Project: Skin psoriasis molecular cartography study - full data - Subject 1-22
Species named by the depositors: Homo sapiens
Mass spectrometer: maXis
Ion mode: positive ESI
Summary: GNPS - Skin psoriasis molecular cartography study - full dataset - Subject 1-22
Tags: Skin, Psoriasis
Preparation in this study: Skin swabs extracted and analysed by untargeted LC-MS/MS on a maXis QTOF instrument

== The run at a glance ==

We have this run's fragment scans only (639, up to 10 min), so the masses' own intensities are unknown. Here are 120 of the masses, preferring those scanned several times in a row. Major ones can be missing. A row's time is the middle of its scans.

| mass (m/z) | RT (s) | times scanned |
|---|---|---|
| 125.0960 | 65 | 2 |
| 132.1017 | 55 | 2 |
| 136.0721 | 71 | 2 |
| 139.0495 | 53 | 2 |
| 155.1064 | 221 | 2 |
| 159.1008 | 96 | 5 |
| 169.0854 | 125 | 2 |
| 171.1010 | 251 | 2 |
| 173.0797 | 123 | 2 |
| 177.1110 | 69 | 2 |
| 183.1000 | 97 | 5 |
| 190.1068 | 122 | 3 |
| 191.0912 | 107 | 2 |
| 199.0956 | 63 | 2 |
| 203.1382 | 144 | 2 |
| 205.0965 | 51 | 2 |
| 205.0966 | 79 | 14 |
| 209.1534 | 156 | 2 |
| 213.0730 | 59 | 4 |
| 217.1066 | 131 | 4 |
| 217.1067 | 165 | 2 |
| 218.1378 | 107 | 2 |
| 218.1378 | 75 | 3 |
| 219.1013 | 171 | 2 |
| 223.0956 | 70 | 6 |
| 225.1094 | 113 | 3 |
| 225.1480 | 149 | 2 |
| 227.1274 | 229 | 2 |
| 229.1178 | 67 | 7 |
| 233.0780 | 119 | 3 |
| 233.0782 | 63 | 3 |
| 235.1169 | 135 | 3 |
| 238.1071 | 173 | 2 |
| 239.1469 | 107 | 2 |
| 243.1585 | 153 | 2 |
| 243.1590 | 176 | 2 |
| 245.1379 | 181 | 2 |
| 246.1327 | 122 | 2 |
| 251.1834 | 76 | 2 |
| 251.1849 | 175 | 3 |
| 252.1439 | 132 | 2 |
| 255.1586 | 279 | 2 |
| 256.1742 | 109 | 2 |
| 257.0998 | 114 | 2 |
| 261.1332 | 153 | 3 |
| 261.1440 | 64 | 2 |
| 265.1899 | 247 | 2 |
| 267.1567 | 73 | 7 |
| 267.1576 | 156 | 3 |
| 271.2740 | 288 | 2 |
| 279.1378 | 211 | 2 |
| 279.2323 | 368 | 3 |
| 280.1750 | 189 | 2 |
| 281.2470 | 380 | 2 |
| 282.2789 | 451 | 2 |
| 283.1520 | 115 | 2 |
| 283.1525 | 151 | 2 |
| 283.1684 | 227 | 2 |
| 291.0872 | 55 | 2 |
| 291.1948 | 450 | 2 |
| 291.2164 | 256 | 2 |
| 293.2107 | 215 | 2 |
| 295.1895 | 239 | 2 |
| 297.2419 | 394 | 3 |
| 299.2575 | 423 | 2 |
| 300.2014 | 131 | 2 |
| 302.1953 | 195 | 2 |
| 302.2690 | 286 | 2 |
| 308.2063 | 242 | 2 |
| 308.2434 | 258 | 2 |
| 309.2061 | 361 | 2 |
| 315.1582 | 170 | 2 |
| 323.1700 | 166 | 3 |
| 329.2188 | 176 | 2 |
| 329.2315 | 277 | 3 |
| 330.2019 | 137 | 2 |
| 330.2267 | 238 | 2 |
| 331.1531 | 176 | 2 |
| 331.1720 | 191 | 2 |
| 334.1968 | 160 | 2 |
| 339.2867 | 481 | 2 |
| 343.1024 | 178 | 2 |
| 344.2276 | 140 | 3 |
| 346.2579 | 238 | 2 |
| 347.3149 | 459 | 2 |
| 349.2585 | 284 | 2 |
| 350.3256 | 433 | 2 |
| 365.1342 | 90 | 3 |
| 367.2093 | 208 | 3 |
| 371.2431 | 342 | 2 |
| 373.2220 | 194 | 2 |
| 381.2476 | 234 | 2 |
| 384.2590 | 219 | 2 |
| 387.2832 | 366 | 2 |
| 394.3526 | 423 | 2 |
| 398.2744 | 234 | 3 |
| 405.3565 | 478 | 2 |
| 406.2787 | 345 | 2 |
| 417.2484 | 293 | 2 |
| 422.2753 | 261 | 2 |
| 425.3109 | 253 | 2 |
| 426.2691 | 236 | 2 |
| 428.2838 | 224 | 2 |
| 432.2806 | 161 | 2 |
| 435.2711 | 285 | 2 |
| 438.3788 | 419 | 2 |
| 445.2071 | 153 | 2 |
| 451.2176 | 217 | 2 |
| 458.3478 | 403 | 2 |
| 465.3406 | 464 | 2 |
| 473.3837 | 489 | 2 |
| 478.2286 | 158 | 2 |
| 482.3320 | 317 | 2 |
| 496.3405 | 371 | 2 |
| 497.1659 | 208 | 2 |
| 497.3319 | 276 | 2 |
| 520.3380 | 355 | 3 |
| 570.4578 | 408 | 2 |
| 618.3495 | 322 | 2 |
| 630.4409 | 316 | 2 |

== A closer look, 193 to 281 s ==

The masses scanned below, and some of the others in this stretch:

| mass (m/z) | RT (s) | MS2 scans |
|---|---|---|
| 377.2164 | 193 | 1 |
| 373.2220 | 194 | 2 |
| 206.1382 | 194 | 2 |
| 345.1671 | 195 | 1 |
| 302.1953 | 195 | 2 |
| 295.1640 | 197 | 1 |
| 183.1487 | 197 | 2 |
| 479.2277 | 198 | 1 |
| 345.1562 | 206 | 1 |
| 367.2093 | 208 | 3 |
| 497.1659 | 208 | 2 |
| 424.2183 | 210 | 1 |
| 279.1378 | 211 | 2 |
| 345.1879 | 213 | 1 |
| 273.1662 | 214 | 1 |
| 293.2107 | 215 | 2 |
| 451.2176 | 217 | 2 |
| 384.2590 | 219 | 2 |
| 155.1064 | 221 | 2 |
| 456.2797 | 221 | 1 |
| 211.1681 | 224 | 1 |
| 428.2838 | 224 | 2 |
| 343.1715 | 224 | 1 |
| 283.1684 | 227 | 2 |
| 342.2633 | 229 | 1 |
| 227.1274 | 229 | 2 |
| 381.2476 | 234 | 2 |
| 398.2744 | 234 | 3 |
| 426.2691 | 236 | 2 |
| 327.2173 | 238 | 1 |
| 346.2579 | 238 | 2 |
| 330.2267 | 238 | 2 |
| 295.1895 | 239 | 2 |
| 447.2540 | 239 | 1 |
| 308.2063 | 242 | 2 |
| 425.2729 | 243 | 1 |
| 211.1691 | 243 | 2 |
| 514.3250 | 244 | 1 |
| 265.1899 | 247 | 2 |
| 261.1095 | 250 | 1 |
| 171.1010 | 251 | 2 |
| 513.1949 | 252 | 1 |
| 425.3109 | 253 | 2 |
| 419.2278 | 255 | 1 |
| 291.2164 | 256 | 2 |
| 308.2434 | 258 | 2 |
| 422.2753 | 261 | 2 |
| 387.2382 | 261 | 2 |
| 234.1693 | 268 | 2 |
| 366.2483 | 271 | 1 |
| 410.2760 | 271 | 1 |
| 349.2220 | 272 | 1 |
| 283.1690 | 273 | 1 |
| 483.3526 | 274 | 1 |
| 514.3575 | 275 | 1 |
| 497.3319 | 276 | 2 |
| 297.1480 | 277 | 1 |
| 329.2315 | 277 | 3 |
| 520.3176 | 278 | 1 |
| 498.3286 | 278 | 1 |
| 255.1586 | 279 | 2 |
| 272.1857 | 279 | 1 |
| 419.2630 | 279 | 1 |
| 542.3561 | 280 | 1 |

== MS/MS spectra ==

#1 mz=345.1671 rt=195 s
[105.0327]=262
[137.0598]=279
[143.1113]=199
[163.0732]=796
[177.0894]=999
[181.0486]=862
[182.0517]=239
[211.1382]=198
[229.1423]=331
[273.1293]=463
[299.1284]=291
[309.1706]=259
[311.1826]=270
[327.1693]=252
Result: The ion is C20H25O5+. This scan alone may not settle the call.

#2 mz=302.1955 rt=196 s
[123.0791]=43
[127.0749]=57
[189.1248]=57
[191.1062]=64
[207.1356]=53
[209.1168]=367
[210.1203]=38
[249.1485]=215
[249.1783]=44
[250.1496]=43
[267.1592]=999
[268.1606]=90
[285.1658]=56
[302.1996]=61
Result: Likely formula C15H24O5 ([M+NH4]+, ion C15H28NO5+). (p = 0.95).
Fragment ions: 123.0791 C8H11O+ | 127.0749 C7H11O2+ | 191.1062 C12H15O2+ | 209.1168 C12H17O3+ | 249.1485 C15H21O3+ loss of 2 H2O + NH3 | 267.1592 C15H23O4+ loss of H2O + NH3

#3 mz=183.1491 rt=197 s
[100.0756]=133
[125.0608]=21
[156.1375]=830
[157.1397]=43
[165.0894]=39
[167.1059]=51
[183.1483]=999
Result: Likely formula C10H18N2O ([M+H]+, ion C10H19N2O+). (p = 0.97).
Fragment ions: 100.0756 C5H10NO+ loss of C5H9N | 156.1375 C9H18NO+ loss of HCN | 183.1483 C10H19N2O+ precursor

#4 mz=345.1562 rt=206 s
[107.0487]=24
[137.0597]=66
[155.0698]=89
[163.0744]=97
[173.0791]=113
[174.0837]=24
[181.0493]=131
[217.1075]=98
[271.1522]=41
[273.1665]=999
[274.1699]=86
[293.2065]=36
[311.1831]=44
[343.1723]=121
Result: Tentative composition C16H25O8+. The call may need more than this one scan.

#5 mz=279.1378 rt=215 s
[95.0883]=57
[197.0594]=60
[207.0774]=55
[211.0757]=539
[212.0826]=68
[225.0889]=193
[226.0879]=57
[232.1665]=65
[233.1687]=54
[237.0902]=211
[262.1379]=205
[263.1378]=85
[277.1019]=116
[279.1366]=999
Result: The ion is C19H19O2+. (p = 0.92).
Fragment ions: 197.0594 C13H9O2+ loss of C6H10 | 211.0757 C14H11O2+ loss of C5H8 | 212.0826 C14H12O2+• | 225.0889 C15H13O2+ loss of C4H6 | 237.0902 C16H13O2+ loss of C3H6 | 279.1366 C19H19O2+ precursor

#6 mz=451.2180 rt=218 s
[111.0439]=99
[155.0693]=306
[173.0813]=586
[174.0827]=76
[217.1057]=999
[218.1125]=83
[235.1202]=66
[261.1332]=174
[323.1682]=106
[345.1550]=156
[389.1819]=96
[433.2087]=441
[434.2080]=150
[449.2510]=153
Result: Likely formula C20H34O11 ([M+H]+, ion C20H35O11+). (p = 0.95).
Fragment ions: 111.0439 C6H7O2+ | 155.0693 C8H11O3+ | 173.0813 C8H13O4+ | 217.1057 C10H17O5+ | 261.1332 C12H21O6+ | 323.1682 C14H27O8+ | 345.1550 C16H25O8+ | 389.1819 C18H29O9+ loss of C2H6O2 | 433.2087 C20H33O10+ loss of H2O
Ranked candidates for C20H34O11 [M+H]+: O=C(O)CCCCC(=O)OCCOCCOC(=O)CCCCC(=O)OCCOCCO (in silico): 6% | O=C(CCCCC(=O)OCCOCCOC(=O)CCCCC(=O)OCCO)OCCO (in silico): 4% | something else: 90%

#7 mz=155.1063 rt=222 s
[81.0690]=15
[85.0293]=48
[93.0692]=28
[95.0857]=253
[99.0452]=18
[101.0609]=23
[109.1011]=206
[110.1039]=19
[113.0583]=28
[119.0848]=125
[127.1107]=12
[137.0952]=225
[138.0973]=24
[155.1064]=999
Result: The ion is C9H15O2+. (p = 1.00).
Fragment ions: 81.0690 C6H9+ loss of C3H6O2 | 85.0293 C4H5O2+ loss of C5H10 | 93.0692 C7H9+ loss of C2H6O2 | 95.0857 C7H11+ loss of C2H4O2 | 109.1011 C8H13+ loss of CH2O2 | 113.0583 C6H9O2+ loss of C3H6 | 119.0848 C9H11+ loss of 2 H2O | 127.1107 C8H15O+ loss of CO | 137.0952 C9H13O+ loss of H2O | 155.1064 C9H15O2+ precursor

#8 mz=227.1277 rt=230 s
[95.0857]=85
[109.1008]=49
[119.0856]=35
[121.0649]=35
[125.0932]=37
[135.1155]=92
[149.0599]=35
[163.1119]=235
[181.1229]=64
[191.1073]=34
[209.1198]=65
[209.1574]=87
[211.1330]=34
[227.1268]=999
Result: The ion is C12H19O4+. (p = 0.99).
Fragment ions: 95.0857 C7H11+ | 109.1008 C8H13+ | 119.0856 C9H11+ | 121.0649 C8H9O+ | 135.1155 C10H15+ loss of C2H4O4 | 149.0599 C9H9O2+ | 163.1119 C11H15O+ loss of CH2O2 + H2O | 181.1229 C11H17O2+ loss of CH2O2 | 191.1073 C12H15O2+ loss of 2 H2O | 227.1268 C12H19O4+ precursor

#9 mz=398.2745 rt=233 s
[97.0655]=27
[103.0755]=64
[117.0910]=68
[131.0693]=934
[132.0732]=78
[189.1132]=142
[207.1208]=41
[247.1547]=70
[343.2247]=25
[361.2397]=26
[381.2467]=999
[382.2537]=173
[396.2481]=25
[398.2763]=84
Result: Likely formula C18H36O8 ([M+NH4]+, ion C18H40NO8+). (p = 0.95).
Fragment ions: 103.0755 C5H11O2+ | 117.0910 C6H13O2+ | 131.0693 C6H11O3+ | 189.1132 C9H17O4+ | 207.1208 C9H19O5+ | 381.2467 C18H37O8+ loss of NH3 | 398.2763 C18H40NO8+ precursor
Ranked candidates for C18H36O8 [M+NH4]+: CC(O)COC(C)COC(C)COC(C)COC(C)COC(C)C(=O)O (in silico): 14% | CC(O)COC(C)COC(C)COC(C)COC(C)COCCC(=O)O: 7% | CC(O)COC(C)COC(C)COC(C)C(=O)OC(C)COC(C)CO: 7% | something else: 72%

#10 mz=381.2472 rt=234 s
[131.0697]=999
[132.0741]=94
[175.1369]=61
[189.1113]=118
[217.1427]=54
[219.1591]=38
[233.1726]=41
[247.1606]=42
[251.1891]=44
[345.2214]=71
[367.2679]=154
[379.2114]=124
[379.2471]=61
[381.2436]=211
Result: Comes out with scan 9, and the two masses fit one molecule, C18H36O8, as [M+NH4]+ there and [M+H]+ here. The ion is then C18H37O8+.
Fragment ions: 131.0697 C6H11O3+ | 189.1113 C9H17O4+ | 217.1427 C11H21O4+ | 233.1726 C12H25O4+ | 381.2436 C18H37O8+ precursor

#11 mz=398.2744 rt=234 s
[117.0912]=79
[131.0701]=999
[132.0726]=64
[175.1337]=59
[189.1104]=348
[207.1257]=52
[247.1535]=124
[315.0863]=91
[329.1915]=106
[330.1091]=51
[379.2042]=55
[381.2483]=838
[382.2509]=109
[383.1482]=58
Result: Likely formula C18H36O8 ([M+NH4]+, ion C18H40NO8+). (p = 0.92).
Fragment ions: 117.0912 C6H13O2+ | 131.0701 C6H11O3+ | 175.1337 C9H19O3+ | 189.1104 C9H17O4+ | 381.2483 C18H37O8+ loss of NH3
Ranked candidates for C18H36O8 [M+NH4]+: CC(O)COC(C)COC(C)COC(C)COC(C)COC(C)C(=O)O (in silico): 14% | CC(O)COC(C)COC(C)COC(C)COC(C)COCCC(=O)O: 7% | CC(O)COC(C)COC(C)COC(C)C(=O)OC(C)COC(C)CO: 7% | something else: 72%

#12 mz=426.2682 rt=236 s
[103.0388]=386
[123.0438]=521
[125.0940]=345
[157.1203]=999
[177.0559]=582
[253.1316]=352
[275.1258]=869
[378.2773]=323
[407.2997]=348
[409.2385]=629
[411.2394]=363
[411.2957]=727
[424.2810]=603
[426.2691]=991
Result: Tentative composition C19H40NO9+. This scan alone may not settle the call. Some main peaks are unassigned, so the spectrum may be mixed.

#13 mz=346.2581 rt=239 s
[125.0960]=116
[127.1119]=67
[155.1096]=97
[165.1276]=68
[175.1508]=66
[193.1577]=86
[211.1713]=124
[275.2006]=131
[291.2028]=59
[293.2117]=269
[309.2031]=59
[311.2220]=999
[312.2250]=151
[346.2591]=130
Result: Likely formula C18H32O5 ([M+NH4]+, ion C18H36NO5+). (p = 0.96).
Fragment ions: 125.0960 C8H13O+ | 127.1119 C8H15O+ | 165.1276 C11H17O+ | 275.2006 C18H27O2+ | 293.2117 C18H29O3+ loss of 2 H2O + NH3 | 311.2220 C18H31O4+ loss of H2O + NH3 | 346.2591 C18H36NO5+ precursor

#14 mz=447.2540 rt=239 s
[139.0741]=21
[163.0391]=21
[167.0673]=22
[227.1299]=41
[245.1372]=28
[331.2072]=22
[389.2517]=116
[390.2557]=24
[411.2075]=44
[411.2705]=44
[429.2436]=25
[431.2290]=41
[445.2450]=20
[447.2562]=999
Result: Neutral losses: H2O to 429.2436. No confident formula. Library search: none.

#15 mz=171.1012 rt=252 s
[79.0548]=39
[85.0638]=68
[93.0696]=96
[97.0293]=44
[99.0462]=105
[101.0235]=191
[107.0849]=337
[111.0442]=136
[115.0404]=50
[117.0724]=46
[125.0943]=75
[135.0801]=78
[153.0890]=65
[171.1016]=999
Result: The ion is C9H15O3+. May be an in-source fragment. (p = 1.00).
Fragment ions: 79.0548 C6H7+ loss of C3H8O3 | 85.0638 C5H9O+ loss of C4H6O2 | 93.0696 C7H9+ loss of C2H6O3 | 97.0293 C5H5O2+ loss of C4H10O | 101.0235 C4H5O3+ loss of C5H10 | 107.0849 C8H11+ loss of CH2O2 + H2O | 111.0442 C6H7O2+ loss of C3H8O | 135.0801 C9H11O+ loss of 2 H2O | 171.1016 C9H15O3+ precursor

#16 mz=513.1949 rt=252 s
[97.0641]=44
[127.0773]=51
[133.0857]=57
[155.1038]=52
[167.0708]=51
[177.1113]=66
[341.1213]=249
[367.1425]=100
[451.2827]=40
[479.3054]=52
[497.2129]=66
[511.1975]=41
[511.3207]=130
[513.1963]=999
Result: Tentative composition C22H34NaO12+. This scan alone may not settle the call.

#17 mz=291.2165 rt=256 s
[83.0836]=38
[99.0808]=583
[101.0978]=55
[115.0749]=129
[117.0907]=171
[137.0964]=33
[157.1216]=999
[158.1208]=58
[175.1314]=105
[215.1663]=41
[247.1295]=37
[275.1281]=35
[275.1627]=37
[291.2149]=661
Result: The ion is C15H31O5+. (p = 0.99).
Fragment ions: 99.0808 C6H11O+ | 115.0749 C6H11O2+ | 117.0907 C6H13O2+ | 157.1216 C9H17O2+ | 175.1314 C9H19O3+ | 291.2149 C15H31O5+ precursor

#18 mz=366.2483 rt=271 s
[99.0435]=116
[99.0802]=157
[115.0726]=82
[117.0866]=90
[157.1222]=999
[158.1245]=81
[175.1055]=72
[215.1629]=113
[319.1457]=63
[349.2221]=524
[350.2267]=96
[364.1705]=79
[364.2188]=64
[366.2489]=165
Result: Likely formula C17H32O7 ([M+NH4]+, ion C17H36NO7+). This scan alone may not settle the call. (p = 0.90).
Fragment ions: 99.0435 C5H7O2+ | 99.0802 C6H11O+ | 157.1222 C9H17O2+ | 215.1629 C12H23O3+ | 349.2221 C17H33O7+ loss of NH3 | 366.2489 C17H36NO7+ precursor

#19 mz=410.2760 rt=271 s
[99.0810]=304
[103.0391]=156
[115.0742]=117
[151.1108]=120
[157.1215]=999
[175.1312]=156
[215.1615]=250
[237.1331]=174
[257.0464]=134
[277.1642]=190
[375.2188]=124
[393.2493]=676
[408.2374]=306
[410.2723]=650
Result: Likely formula C19H36O8 ([M+NH4]+, ion C19H40NO8+). This scan alone may not settle the call. (p = 0.89).
Fragment ions: 99.0810 C6H11O+ | 103.0391 C4H7O3+ | 115.0742 C6H11O2+ | 151.1108 C10H15O+ | 157.1215 C9H17O2+ | 175.1312 C9H19O3+ | 237.1331 C10H21O6+ | 277.1642 C13H25O6+ | 393.2493 C19H37O8+ loss of NH3 | 410.2723 C19H40NO8+ precursor

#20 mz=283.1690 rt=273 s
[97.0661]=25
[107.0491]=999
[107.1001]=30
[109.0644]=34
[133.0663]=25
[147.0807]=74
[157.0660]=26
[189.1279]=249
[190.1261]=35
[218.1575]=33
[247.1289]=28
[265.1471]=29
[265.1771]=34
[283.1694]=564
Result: The ion is C19H23O2+. This scan alone may not settle the call. (p = 0.90).
Fragment ions: 107.0491 C7H7O+ | 147.0807 C10H11O+ | 189.1279 C13H17O+ loss of C6H6O | 283.1694 C19H23O2+ precursor

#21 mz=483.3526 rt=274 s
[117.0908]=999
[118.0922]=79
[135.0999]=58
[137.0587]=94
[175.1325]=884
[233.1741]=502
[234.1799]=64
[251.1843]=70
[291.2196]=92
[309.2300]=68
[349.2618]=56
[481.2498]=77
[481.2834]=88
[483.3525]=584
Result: [M+H]+ of C24H50O9; probably PPG (8), CC(O)COC(C)COC(C)COC(C)COC(C)COC(C)COC(C)COC(C)CO or a near isomer. (p = 0.89).
Fragment ions: 117.0908 C6H13O2+ | 137.0587 C8H9O2+ | 175.1325 C9H19O3+ | 233.1741 C12H25O4+ | 251.1843 C12H27O5+ | 483.3525 C24H51O9+ precursor
Ranked candidates for C24H50O9 [M+H]+: PPG (8), CC(O)COC(C)COC(C)COC(C)COC(C)COC(C)COC(C)COC(C)CO: 46% | CC(O)COC(C)COC(C)COC(C)COCC(C)OCC(C)OCC(C)OCC(C)O: 6% | OCCCOCCCOCCCOCCCOCCCOCCCOCCCOCCCO: 6% | something else: 42%

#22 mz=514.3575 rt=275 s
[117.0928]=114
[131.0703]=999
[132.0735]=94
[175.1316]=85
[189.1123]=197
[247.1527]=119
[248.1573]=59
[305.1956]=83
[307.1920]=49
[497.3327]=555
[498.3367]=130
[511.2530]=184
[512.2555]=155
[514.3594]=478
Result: Tentative composition C24H52NO10+. (p = 0.51).
Fragment ions: 131.0703 C6H11O3+ | 175.1316 C9H19O3+ | 189.1123 C9H17O4+ | 247.1527 C12H23O5+ | 497.3327 C24H49O10+ loss of NH3 | 514.3594 C24H52NO10+ precursor

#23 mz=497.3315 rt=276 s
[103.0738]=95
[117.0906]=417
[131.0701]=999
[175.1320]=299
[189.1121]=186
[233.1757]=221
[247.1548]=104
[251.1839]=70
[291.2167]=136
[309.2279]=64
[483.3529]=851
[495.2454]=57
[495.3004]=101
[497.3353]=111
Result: Likely formula C24H48O10 ([M+H]+, ion C24H49O10+). (p = 0.88).
Fragment ions: 117.0906 C6H13O2+ | 131.0701 C6H11O3+ | 175.1320 C9H19O3+ | 189.1121 C9H17O4+ | 233.1757 C12H25O4+ | 247.1548 C12H23O5+ | 251.1839 C12H27O5+ | 291.2167 C15H31O5+ | 309.2279 C15H33O6+ | 497.3353 C24H49O10+ precursor
Ranked candidates for C24H48O10 [M+H]+: CC(O)COC(C)COC(C)COC(C)COC(C)COC(C)COC(C)COCCC(=O)O: 23% | CC(O)COC(C)COC(C)COC(C)COC(C)COC(C)COC(C)COC(C)C(=O)O (in silico): 9% | CC(O)COC(C)COC(C)COC(C)C(=O)OC(C)COC(C)COC(C)COC(C)CO: 5% | something else: 63%

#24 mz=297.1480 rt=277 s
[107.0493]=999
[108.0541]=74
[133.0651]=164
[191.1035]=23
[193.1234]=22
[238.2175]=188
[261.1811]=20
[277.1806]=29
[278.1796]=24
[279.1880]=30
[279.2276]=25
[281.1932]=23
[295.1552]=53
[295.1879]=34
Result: Likely formula C19H20O3 ([M+H]+, ion C19H21O3+). This scan alone may not settle the call. (p = 0.77).
Fragment ions: 107.0493 C7H7O+ | 133.0651 C9H9O+
Ranked candidates for C19H20O3 [M+H]+: Platyphyllenone, O=C(C=CCCc1ccc(O)cc1)CCc1ccc(O)cc1: 13% | something else: 87%

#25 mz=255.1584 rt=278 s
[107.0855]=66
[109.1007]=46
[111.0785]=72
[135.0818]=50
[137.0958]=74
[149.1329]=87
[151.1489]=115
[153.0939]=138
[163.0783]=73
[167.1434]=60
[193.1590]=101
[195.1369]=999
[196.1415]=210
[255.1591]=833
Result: Likely formula C14H22O4 ([M+H]+, ion C14H23O4+). (p = 0.83).
Fragment ions: 107.0855 C8H11+ | 109.1007 C8H13+ | 137.0958 C9H13O+ | 149.1329 C11H17+ | 151.1489 C11H19+ | 167.1434 C11H19O+ loss of C3H4O3 | 193.1590 C13H21O+ loss of CH2O3 | 195.1369 C12H19O2+ loss of C2H4O2 | 255.1591 C14H23O4+ precursor

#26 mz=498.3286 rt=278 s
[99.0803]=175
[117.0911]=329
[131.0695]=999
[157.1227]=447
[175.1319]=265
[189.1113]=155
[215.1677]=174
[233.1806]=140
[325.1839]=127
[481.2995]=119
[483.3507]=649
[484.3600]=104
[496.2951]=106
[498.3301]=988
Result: Neutral losses: NH3 to 481.2995. Small ions: 157.1227 C9H17O2+. No confident formula. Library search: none.

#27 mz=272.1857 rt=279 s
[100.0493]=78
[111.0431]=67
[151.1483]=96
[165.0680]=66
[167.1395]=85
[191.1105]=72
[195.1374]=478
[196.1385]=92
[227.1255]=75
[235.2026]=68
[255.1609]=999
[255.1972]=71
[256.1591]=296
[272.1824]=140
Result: Comes out with scan 25, and together they fit one molecule, C14H22O4, as [M+H]+ there and [M+NH4]+ here. That would make the ion C14H26NO4+.

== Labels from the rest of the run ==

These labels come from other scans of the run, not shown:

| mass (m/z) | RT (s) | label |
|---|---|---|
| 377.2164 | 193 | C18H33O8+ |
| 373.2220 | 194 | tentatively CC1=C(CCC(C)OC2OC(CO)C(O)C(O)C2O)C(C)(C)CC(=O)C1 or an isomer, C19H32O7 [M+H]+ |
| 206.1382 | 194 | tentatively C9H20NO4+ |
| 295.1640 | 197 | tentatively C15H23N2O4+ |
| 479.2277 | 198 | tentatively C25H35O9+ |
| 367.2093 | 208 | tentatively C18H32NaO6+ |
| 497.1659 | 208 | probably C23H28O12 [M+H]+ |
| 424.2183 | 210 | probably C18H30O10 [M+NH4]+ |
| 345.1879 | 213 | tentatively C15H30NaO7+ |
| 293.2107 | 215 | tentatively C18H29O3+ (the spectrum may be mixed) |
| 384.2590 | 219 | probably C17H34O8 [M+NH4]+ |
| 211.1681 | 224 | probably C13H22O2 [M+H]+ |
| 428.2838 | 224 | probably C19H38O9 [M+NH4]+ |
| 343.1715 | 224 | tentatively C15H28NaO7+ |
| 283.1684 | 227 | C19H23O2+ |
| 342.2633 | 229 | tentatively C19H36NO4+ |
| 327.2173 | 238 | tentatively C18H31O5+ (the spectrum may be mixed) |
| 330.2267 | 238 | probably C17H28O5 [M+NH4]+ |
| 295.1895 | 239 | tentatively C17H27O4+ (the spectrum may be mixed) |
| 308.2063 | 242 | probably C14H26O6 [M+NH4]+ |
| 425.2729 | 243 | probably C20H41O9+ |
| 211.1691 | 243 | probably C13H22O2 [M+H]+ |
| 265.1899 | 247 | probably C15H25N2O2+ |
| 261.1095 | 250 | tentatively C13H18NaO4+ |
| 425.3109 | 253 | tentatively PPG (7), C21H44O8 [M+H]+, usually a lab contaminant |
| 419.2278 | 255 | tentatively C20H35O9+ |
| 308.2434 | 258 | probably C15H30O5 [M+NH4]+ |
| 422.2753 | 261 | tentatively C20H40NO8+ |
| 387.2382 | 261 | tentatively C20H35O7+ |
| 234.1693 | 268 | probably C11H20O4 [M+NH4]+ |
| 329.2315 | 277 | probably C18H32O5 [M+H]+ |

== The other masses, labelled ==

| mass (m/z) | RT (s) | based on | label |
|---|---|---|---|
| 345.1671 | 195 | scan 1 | probably C20H25O5+ |
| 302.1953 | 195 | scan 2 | probably C15H24O5 [M+NH4]+ |
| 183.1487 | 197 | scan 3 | probably C10H18N2O [M+H]+ |
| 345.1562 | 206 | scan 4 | tentatively C16H25O8+ |
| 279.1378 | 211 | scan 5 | C19H19O2+ |
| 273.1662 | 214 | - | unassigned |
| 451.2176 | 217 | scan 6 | probably C20H34O11 [M+H]+ |
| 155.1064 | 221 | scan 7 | C9H15O2+ |
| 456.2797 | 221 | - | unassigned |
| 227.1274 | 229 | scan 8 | C12H19O4+ |
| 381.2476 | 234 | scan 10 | probably C18H36O8 [M+H]+ |
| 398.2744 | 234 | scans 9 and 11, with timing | probably [M+NH4]+ of the molecule that gives 381.2476 (C18H36O8) |
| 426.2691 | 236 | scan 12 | tentatively C19H40NO9+ (the spectrum may be mixed) |
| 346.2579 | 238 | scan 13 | probably C18H32O5 [M+NH4]+ |
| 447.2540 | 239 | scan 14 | unassigned |
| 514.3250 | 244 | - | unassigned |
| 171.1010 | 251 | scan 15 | C9H15O3+ |
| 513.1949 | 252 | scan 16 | tentatively C22H34NaO12+ |
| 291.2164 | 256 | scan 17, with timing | probably [M+H]+ of the molecule that gives 308.2434 (C15H30O5) |
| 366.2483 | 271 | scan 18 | probably C17H32O7 [M+NH4]+ |
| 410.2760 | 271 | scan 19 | probably C19H36O8 [M+NH4]+ |
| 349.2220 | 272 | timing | probably [M+H]+ of the molecule that gives 366.2483 (C17H32O7) |
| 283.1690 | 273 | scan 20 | probably C19H23O2+ |
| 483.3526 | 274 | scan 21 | likely PPG (8) or an isomer, C24H50O9 [M+H]+, usually a lab contaminant |
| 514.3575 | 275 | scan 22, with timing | probably [M+NH4]+ of the molecule that gives 497.3319 (C24H48O10) |
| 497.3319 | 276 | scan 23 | probably C24H48O10 [M+H]+ |
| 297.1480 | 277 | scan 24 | probably C19H20O3 [M+H]+ |
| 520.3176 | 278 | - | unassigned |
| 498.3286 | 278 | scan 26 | unassigned |
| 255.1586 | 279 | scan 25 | probably C14H22O4 [M+H]+ |
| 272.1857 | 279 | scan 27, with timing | probably [M+NH4]+ of the molecule that gives 255.1586 (C14H22O4) |
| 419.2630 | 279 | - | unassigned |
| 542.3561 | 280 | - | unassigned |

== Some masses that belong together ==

- At 234 s, 2 masses probably come from one molecule, C18H36O8: 381.2476 [M+H]+ and 398.2744 [M+NH4]+.
- At 258 s, 2 masses probably come from one molecule, C15H30O5: 308.2434 [M+NH4]+ and 291.2164 [M+H]+.
- At 271 s, 2 masses probably come from one molecule, C17H32O7: 366.2483 [M+NH4]+ and 349.2220 [M+H]+.
- At 276 s, 2 masses probably come from one molecule, C24H48O10: 497.3319 [M+H]+ and 514.3575 [M+NH4]+.
- At 279 s, 2 masses probably come from one molecule, C14H22O4: 255.1586 [M+H]+ and 272.1857 [M+NH4]+.